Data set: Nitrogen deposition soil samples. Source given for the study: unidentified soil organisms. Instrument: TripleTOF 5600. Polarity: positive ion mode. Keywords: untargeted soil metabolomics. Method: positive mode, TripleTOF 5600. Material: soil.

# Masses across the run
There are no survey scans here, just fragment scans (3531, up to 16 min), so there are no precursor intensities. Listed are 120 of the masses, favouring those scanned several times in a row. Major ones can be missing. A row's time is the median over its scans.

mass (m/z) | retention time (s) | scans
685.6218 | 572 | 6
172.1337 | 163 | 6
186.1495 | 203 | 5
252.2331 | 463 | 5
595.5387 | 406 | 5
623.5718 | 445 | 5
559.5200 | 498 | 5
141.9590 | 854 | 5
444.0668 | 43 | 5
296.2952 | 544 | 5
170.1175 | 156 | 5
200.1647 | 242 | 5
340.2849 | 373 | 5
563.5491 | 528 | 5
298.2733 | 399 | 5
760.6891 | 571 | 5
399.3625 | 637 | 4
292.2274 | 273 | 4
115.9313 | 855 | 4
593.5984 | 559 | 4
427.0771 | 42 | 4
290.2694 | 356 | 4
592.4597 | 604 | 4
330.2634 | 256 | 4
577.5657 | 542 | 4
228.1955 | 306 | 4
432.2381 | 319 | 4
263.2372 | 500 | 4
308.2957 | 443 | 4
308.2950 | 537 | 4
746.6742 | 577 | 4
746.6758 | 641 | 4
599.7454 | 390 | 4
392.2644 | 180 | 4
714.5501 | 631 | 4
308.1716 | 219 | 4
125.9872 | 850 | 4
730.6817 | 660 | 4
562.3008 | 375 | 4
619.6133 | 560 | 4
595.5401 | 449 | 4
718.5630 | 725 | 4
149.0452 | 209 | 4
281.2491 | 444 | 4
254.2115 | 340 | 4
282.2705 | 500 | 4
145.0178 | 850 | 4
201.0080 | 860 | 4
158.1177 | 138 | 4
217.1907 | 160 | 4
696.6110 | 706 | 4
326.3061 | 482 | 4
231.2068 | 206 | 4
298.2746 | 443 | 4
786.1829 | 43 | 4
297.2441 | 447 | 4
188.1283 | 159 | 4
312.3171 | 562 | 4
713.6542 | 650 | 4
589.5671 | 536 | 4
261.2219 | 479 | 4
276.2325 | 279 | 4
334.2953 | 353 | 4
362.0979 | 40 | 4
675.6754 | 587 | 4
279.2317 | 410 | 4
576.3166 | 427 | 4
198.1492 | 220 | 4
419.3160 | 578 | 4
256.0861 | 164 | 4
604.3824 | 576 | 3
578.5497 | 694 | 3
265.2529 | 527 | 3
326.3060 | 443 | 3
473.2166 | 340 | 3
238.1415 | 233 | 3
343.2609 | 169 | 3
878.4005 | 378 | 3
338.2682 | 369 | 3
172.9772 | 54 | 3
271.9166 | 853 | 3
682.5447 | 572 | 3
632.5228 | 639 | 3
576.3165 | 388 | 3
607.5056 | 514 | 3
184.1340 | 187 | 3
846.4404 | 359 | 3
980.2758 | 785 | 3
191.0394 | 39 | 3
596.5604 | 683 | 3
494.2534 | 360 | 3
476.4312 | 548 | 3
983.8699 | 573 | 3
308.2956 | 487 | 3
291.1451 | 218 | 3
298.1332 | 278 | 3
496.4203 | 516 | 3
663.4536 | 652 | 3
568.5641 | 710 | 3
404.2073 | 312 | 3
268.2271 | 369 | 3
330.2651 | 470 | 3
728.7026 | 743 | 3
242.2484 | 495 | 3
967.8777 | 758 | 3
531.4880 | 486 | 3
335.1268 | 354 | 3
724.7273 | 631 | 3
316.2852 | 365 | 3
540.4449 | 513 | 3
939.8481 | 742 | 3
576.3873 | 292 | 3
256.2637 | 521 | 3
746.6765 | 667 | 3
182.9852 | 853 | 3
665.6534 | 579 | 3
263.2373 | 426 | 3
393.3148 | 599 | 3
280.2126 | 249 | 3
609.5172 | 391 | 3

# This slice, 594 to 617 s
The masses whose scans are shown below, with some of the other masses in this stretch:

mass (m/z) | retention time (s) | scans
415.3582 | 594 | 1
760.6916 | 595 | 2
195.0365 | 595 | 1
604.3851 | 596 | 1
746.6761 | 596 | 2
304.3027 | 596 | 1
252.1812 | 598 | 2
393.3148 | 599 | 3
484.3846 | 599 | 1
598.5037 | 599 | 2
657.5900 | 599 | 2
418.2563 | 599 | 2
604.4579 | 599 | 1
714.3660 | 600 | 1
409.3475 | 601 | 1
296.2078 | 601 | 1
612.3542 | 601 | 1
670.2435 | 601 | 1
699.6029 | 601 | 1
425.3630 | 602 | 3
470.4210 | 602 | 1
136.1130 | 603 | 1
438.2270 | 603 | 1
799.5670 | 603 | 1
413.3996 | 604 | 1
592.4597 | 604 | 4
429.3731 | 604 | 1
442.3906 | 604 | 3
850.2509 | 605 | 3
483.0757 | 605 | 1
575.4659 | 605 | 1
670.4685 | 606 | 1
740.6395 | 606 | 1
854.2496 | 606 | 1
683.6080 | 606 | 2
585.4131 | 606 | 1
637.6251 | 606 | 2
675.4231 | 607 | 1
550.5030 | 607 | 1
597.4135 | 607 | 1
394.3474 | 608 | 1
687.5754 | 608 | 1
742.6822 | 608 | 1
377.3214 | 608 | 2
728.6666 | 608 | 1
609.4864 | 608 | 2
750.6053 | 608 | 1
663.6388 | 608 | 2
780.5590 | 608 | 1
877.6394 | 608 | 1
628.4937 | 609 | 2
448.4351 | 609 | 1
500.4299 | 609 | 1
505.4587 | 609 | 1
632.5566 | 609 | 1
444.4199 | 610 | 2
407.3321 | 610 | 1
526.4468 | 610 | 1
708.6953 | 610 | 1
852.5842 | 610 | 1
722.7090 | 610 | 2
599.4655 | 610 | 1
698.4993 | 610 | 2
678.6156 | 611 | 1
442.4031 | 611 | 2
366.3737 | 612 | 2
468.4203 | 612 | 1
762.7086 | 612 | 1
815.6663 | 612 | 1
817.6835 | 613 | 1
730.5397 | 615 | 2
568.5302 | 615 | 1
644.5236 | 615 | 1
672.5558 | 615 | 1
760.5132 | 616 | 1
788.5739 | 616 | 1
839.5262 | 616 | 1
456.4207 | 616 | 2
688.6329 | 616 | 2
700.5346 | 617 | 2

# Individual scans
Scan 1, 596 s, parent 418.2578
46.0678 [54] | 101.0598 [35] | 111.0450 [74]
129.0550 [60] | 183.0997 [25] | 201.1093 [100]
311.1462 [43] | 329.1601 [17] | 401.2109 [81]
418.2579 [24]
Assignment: Fragments with one fitting formula: 111.0450 C6H7O2+.

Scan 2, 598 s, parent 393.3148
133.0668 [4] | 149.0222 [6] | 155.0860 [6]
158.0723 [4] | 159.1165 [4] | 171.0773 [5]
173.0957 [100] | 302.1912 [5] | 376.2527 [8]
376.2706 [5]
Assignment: The ion is C28H41O+.
Candidates for C28H40O [M+H]+, with the chance of each: 0.32 ergosta-4,6,8,22-tetraen-3-one, CC(C)C(C)C=CC(C)C1CCC2C3=C(CCC21C)C1(C)CCC(=O)C=C1C=C3 | 0.68 something else
Assigned peaks: m/z 155.0860 C12H11+ | m/z 159.1165 C12H15+ | m/z 173.0957 C12H13O+

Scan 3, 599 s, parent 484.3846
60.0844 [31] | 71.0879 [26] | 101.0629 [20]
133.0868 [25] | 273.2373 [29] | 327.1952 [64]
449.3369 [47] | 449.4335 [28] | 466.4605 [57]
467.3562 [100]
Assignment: Precursor loses NH3 to 467.3562.

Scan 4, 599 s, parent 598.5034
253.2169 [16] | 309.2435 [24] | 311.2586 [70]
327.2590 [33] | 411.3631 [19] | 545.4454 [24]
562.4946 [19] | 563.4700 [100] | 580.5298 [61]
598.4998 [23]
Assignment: The ion is C35H68NO6+.
Assigned peaks: m/z 253.2169 C16H29O2+ | m/z 309.2435 C19H33O3+ | m/z 311.2586 C19H35O3+ | m/z 327.2590 C22H33NO+• | m/z 563.4700 C35H63O5+ | m/z 598.4998 precursor

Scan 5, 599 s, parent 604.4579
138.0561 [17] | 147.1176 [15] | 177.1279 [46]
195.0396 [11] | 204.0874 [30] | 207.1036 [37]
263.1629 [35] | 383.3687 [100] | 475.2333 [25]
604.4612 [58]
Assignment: C36H62NO6+; most likely C36H61NO6 as [M+H]+. No structure assigned.
Candidates for C36H61NO6 [M+H]+, with the chance of each: 0.34 CC(=O)NC1C(OC2CCC3(C)C(=CCC4C3CCC3(C)C(C(C)CCC(C)C(C)C)CCC43)C2)OC(CO)C(O)C1O | 0.66 something else
Assigned peaks: m/z 138.0561 C7H8NO2+ | m/z 147.1176 C11H15+ | m/z 177.1279 C12H17O+ | m/z 204.0874 C8H14NO5+ | m/z 207.1036 C12H15O3+ | m/z 263.1629 C16H23O3+ | m/z 383.3687 C28H47+ | m/z 604.4612 precursor

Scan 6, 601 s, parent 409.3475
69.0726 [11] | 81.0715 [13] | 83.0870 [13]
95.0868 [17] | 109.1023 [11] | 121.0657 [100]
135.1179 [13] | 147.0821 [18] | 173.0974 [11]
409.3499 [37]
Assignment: C29H45O+; most likely C29H44O as [M+H]+. No structure assigned. Class: Steroids and steroid derivatives.
Candidates for C29H44O [M+H]+, with the chance of each: 0.14 C=C(C)C(CC)CCC(C)C1CCC2C3CCC4=CC(=O)C=CC4(C)C3CCC12C (in silico) | 0.86 something else
Assigned peaks: m/z 95.0868 C7H11+ | m/z 109.1023 C8H13+ | m/z 121.0657 C8H9O+ | m/z 135.1179 C10H15+ | m/z 173.0974 C12H13O+ | m/z 409.3499 precursor

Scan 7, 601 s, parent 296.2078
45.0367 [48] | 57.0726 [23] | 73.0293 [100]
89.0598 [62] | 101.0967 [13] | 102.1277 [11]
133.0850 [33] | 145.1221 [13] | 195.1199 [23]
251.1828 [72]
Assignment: C13H30NO6+; most likely C13H26O6 as [M+NH4]+. No structure assigned.
Candidates for C13H26O6 [M+NH4]+, with the chance of each: 0.22 CCCCOCCOCCOCCOCCOC=O (in silico) | 0.78 something else
Assigned peaks: m/z 73.0293 C3H5O2+ | m/z 89.0598 C4H9O2+ | m/z 101.0967 C6H13O+ | m/z 133.0850 C6H13O3+ | m/z 145.1221 C8H17O2+

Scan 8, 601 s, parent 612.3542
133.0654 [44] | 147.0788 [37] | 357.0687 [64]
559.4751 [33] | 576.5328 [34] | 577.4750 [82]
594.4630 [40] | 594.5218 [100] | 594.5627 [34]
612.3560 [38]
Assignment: Not annotated.

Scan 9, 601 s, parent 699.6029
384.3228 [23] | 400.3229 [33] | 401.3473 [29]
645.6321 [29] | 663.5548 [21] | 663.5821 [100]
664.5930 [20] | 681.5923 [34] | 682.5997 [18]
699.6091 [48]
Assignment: Tentative formulas, best first: C44H79N2O4+, score 0.15. Precursor loses H2O to 681.5923, 2 H2O to 663.5821.

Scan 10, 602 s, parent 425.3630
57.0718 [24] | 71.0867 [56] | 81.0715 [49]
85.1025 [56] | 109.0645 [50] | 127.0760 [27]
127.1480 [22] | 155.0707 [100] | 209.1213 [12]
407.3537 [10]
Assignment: Level 3: C26H48O4 | [M+H]+ | DINCH or isomer | CC(C)CCCCCCOC(=O)C1CCCCC1C(=O)OCCCCCCC(C)C.
Assigned peaks: m/z 71.0867 C5H11+ | m/z 85.1025 C6H13+ | m/z 109.0645 C7H9O+ | m/z 127.0760 C7H11O2+ | m/z 127.1480 C9H19+ | m/z 155.0707 C8H11O3+

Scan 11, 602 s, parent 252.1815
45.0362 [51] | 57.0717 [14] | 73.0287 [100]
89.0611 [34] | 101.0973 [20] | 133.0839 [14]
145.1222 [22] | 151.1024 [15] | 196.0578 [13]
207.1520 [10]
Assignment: The ion is C11H26NO5+. This ion alone may not settle the call.
Assigned peaks: m/z 73.0287 C3H5O2+ | m/z 89.0611 C4H9O2+ | m/z 101.0973 C6H13O+ | m/z 145.1222 C8H17O2+

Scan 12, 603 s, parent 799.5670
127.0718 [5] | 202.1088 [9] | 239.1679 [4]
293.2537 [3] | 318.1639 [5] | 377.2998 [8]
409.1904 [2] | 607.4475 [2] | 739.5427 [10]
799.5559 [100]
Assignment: Precursor loses C2H4O2 to 739.5427.

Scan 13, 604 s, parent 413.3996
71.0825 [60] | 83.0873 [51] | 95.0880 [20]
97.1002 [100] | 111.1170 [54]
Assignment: C26H53O3+; most likely C26H52O3 as [M+H]+. No structure assigned. Class: Fatty Acyls.
Candidates for C26H52O3 [M+H]+, with the chance of each: 0.42 hydroxyhexacosanoate, CCCCCCCCCCCCCCCCCCCCCCCCC(O)C(=O)O | 0.07 octyl 12-hydroxyoctadecanoate, CCCCCCCCOC(=O)CCCCCCCCCCC(O)CCCCCC | 0.05 ethyl 2-hydroxytetracosanoate, CCCCCCCCCCCCCCCCCCCCCCC(O)C(=O)OCC | 0.05 3-hydroxyhexacosanoic acid, CCCCCCCCCCCCCCCCCCCCCCCC(O)CC(=O)O | 0.05 12-hydroxyhexacosanoic acid, CCCCCCCCCCCCCCC(O)CCCCCCCCCCC(=O)O | 0.36 something else
Assigned peaks: m/z 97.1002 C7H13+ | m/z 111.1170 C8H15+

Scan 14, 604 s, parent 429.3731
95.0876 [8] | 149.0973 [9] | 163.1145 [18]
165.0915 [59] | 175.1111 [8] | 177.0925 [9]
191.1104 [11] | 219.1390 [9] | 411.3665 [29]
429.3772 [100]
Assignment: The ion is C29H49O2+. Class: Prenol lipids.
Candidates, with the chance of each: 0.12 Cc1c(C)c2c(c(C)c1O)C=CC(C)(CCCC(C)CCCC(C)CCCC(C)C)O2 as [M+H]+ | 0.09 Tocopherylquinone, CC1=C(C)C(=O)C(CCC(C)(O)CCCC(C)CCCC(C)CCCC(C)C)=C(C)C1=O as [M+H-H2O]+ | 0.04 Cc1c(C)c2c(c(C)c1O)CCC(C)(CCCC(C)CCCC(C)CCCC(C)(C)O)O2 as [M+H-H2O]+ | 0.03 13-hydroxy-alpha-tocopherol, Cc1c(C)c2c(c(C)c1O)CCC(C)(CCCC(C)CCCC(C)CCCC(C)CO)O2 as [M+H-H2O]+ | 0.72 something else
Assigned peaks: m/z 149.0973 C10H13O+ | m/z 165.0915 C10H13O2+ | m/z 175.1111 C12H15O+ | m/z 177.0925 C11H13O2+ | m/z 219.1390 C14H19O2+ | m/z 429.3772 precursor

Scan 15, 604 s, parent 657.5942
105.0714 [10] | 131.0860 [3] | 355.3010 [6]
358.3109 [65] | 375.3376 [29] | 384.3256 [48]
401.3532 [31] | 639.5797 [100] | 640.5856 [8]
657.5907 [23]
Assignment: Best ion formula, uncertain: C42H77N2O3+. Class: Fatty Acyls.
Assigned peaks: m/z 105.0714 C8H9+ | m/z 355.3010 C25H39O+ | m/z 358.3109 C24H40NO+ | m/z 375.3376 C24H43N2O+ | m/z 384.3256 C26H42NO+ | m/z 401.3532 C26H45N2O+ | m/z 639.5797 C42H75N2O2+ | m/z 657.5907 precursor

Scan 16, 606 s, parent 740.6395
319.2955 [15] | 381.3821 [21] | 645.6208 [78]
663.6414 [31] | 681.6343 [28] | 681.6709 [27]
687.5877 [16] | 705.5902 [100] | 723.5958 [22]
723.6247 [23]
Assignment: No annotation.

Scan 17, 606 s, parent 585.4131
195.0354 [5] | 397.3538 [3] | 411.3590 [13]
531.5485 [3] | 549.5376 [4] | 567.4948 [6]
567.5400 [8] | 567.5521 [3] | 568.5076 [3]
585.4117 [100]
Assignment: Best ion formula, uncertain: C34H58NaO6+. This ion alone may not settle the call.

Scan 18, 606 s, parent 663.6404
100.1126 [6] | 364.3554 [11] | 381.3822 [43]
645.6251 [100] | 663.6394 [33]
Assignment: C42H83N2O3+; most likely C42H82N2O3 as [M+H]+. No structure assigned.

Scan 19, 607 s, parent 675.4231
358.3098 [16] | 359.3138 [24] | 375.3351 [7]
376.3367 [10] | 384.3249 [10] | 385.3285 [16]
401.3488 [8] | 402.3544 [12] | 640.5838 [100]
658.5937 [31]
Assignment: Best ion formula, uncertain: C40H60NaO7+. This ion alone may not settle the call. Some main peaks are unassigned, so the spectrum may be mixed.

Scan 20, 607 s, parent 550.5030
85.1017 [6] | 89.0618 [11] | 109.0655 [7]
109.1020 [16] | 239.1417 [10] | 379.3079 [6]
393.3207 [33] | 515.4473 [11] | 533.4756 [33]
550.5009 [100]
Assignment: Best ion formula, uncertain: C31H68NO6+. This scan alone may not settle the call.
Candidates for C31H64O6 [M+NH4]+, with the chance of each: 0.13 CCCCCCCCCCCCCCCCOCCOCCOCCOCCOCCOCCCCC | 0.87 something else
Assigned peaks: m/z 85.1017 C6H13+ | m/z 109.0655 C7H9O+ | m/z 109.1020 C8H13+ | m/z 379.3079 C20H43O6+ | m/z 393.3207 C21H45O6+ | m/z 533.4756 C31H65O6+ | m/z 550.5009 precursor

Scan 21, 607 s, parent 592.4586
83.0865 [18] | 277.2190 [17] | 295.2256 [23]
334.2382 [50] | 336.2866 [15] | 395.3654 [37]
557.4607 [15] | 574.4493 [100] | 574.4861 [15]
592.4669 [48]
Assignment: Best ion formula, uncertain: C35H62NO6+.
Assigned peaks: m/z 83.0865 C6H11+ | m/z 277.2190 C18H29O2+ | m/z 295.2256 C18H31O3+ | m/z 334.2382 C20H32NO3+ | m/z 395.3654 C29H47+ | m/z 574.4493 C35H60NO5+

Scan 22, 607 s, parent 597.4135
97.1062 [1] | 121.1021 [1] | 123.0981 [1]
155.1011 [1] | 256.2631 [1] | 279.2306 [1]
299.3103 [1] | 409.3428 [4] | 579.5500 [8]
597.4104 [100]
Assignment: The ion is C35H58NaO6+. This ion alone may not settle the call.

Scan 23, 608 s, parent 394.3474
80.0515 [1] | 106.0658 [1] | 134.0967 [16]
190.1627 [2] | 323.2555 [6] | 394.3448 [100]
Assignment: Likely DODPA, CC(C)(C)CC(C)(C)c1ccc(Nc2ccc(C(C)(C)CC(C)(C)C)cc2)cc1 (C28H43N, [M+H]+). Class: Benzene and substituted derivatives.
Candidates for C28H43N [M+H]+, with the chance of each: 0.83 DODPA, CC(C)(C)CC(C)(C)c1ccc(Nc2ccc(C(C)(C)CC(C)(C)C)cc2)cc1 | 0.17 something else
Assigned peaks: m/z 106.0658 C7H8N+ | m/z 134.0967 C9H12N+ | m/z 394.3448 precursor

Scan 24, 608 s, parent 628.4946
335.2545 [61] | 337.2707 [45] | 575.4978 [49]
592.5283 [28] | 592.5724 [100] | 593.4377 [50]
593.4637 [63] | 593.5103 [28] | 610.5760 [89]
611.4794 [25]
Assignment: Best ion formula, uncertain: C39H66NO5+. Some main peaks are unassigned, so the spectrum may be mixed.

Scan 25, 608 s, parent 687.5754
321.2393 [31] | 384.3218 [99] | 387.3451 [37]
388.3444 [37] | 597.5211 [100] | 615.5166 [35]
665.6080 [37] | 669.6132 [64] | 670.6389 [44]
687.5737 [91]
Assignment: No confident match or formula.

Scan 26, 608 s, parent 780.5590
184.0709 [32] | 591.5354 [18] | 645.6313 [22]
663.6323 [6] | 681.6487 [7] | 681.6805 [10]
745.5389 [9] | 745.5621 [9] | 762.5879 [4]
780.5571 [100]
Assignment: Best ion formula, uncertain: C44H79NO8P+. This scan alone may not settle the call.

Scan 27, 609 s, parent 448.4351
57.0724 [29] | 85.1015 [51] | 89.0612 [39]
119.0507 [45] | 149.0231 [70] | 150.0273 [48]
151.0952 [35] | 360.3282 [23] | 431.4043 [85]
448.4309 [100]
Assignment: Best ion formula, uncertain: C26H58NO4+. This scan alone may not settle the call.

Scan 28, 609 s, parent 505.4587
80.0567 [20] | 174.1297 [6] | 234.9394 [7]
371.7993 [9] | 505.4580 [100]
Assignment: Best ion formula, uncertain: C31H62NaO3+. This ion alone may not settle the call.

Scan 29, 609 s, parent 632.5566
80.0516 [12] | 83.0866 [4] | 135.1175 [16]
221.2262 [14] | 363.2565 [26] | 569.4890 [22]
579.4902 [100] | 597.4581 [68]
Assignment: Best ion formula, uncertain: C38H75NNaO4+. This ion alone may not settle the call.

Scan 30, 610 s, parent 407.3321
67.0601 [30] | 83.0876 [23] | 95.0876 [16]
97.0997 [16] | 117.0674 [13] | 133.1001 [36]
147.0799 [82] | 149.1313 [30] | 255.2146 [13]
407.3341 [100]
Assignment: Best ion formula, uncertain: C29H43O+. This scan alone may not settle the call.

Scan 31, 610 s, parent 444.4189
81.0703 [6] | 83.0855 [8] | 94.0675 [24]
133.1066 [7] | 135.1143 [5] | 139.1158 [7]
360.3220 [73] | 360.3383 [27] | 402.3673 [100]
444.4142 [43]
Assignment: Best ion formula, uncertain: C30H54NO+. This scan alone may not settle the call. Some main peaks are unassigned, so the spectrum may be mixed.

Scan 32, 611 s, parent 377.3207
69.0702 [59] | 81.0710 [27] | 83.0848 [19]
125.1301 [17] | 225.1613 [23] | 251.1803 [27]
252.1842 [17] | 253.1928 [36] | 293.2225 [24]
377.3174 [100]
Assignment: Fragments with one fitting formula: 83.0848 C6H11+, 81.0710 C6H9+, 69.0702 C5H9+.

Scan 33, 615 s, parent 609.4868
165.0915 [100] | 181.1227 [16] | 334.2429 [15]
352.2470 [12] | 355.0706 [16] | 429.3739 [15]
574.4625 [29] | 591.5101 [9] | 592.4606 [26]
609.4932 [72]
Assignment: Best ion formula, uncertain: C40H65O4+. This scan alone may not settle the call.
Assigned peaks: m/z 165.0915 C10H13O2+ | m/z 181.1227 C11H17O2+ | m/z 429.3739 C29H49O2+ | m/z 609.4932 precursor

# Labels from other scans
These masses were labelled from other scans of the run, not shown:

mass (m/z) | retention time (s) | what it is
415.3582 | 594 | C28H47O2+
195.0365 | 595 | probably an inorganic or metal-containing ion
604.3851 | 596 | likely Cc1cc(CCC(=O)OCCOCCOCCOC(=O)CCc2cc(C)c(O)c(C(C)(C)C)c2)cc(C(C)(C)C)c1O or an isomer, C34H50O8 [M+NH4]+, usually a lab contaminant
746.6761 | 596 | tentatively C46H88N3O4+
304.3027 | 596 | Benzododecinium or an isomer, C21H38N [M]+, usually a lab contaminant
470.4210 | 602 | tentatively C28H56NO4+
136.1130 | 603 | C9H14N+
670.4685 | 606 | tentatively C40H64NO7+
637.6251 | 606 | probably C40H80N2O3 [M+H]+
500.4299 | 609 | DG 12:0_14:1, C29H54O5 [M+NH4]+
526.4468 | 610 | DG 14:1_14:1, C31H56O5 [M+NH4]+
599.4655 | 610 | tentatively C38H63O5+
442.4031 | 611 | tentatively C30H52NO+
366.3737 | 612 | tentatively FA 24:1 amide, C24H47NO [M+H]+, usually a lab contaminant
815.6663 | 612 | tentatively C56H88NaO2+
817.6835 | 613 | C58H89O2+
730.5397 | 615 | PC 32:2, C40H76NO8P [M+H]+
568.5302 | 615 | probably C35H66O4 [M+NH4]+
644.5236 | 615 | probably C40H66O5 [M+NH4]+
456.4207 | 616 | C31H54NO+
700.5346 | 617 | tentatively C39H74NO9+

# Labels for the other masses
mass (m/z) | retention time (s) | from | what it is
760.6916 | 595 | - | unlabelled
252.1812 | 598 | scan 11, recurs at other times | probably C11H26NO5+ (perhaps background, or a peak's tail)
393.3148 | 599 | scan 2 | C28H41O+
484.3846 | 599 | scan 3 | unlabelled
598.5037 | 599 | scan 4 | C35H68NO6+
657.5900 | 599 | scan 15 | tentatively C42H77N2O3+
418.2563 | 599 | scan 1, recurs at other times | unlabelled (perhaps background, or a peak's tail)
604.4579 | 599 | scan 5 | probably C36H61NO6 [M+H]+
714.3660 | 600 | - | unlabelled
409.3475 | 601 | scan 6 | probably C29H44O [M+H]+
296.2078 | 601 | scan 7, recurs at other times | probably C13H26O6 [M+NH4]+ (perhaps background, or a peak's tail)
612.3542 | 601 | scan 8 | unlabelled
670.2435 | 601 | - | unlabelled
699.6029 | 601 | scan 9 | unlabelled
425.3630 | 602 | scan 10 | tentatively DINCH or an isomer, C26H48O4 [M+H]+, usually a lab contaminant
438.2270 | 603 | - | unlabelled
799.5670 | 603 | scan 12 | unlabelled
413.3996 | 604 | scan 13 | probably C26H52O3 [M+H]+
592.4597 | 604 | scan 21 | tentatively C35H62NO6+
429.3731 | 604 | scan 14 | C29H49O2+
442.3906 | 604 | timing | probably [M+NH4]+ of the molecule that gives 425.3630 (tentatively DINCH or an isomer), usually a lab contaminant
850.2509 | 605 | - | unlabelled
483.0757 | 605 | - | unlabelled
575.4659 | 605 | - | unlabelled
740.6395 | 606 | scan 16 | unlabelled
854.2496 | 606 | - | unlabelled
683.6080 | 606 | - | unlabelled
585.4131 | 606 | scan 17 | tentatively C34H58NaO6+
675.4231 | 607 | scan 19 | tentatively C40H60NaO7+ (the spectrum may be mixed)
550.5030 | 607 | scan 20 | tentatively C31H68NO6+
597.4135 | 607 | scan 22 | probably C35H58NaO6+
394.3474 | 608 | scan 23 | likely DODPA, C28H43N [M+H]+, usually a lab contaminant
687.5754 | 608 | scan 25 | unlabelled
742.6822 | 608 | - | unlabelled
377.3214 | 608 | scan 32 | unlabelled
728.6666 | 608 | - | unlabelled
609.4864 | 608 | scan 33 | tentatively C40H65O4+
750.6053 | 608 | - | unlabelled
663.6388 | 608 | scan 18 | probably C42H82N2O3 [M+H]+
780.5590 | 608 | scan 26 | tentatively C44H79NO8P+
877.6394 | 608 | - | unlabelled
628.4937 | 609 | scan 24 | tentatively C39H66NO5+ (the spectrum may be mixed)
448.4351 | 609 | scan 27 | tentatively C26H58NO4+
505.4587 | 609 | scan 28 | tentatively C31H62NaO3+
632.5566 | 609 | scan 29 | tentatively C38H75NNaO4+
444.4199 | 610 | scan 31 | tentatively C30H54NO+ (the spectrum may be mixed)
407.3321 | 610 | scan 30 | tentatively C29H43O+
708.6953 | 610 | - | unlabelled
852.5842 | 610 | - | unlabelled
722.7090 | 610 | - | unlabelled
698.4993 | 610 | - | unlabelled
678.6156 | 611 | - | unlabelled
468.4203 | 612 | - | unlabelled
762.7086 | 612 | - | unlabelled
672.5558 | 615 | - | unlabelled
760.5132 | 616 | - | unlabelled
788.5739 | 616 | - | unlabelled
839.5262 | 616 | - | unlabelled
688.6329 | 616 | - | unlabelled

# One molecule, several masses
- At 602 s, 2 masses probably come from one molecule, tentatively DINCH or an isomer (C26H48O4), usually a lab contaminant: 425.3630 [M+H]+ and 442.3906 [M+NH4]+.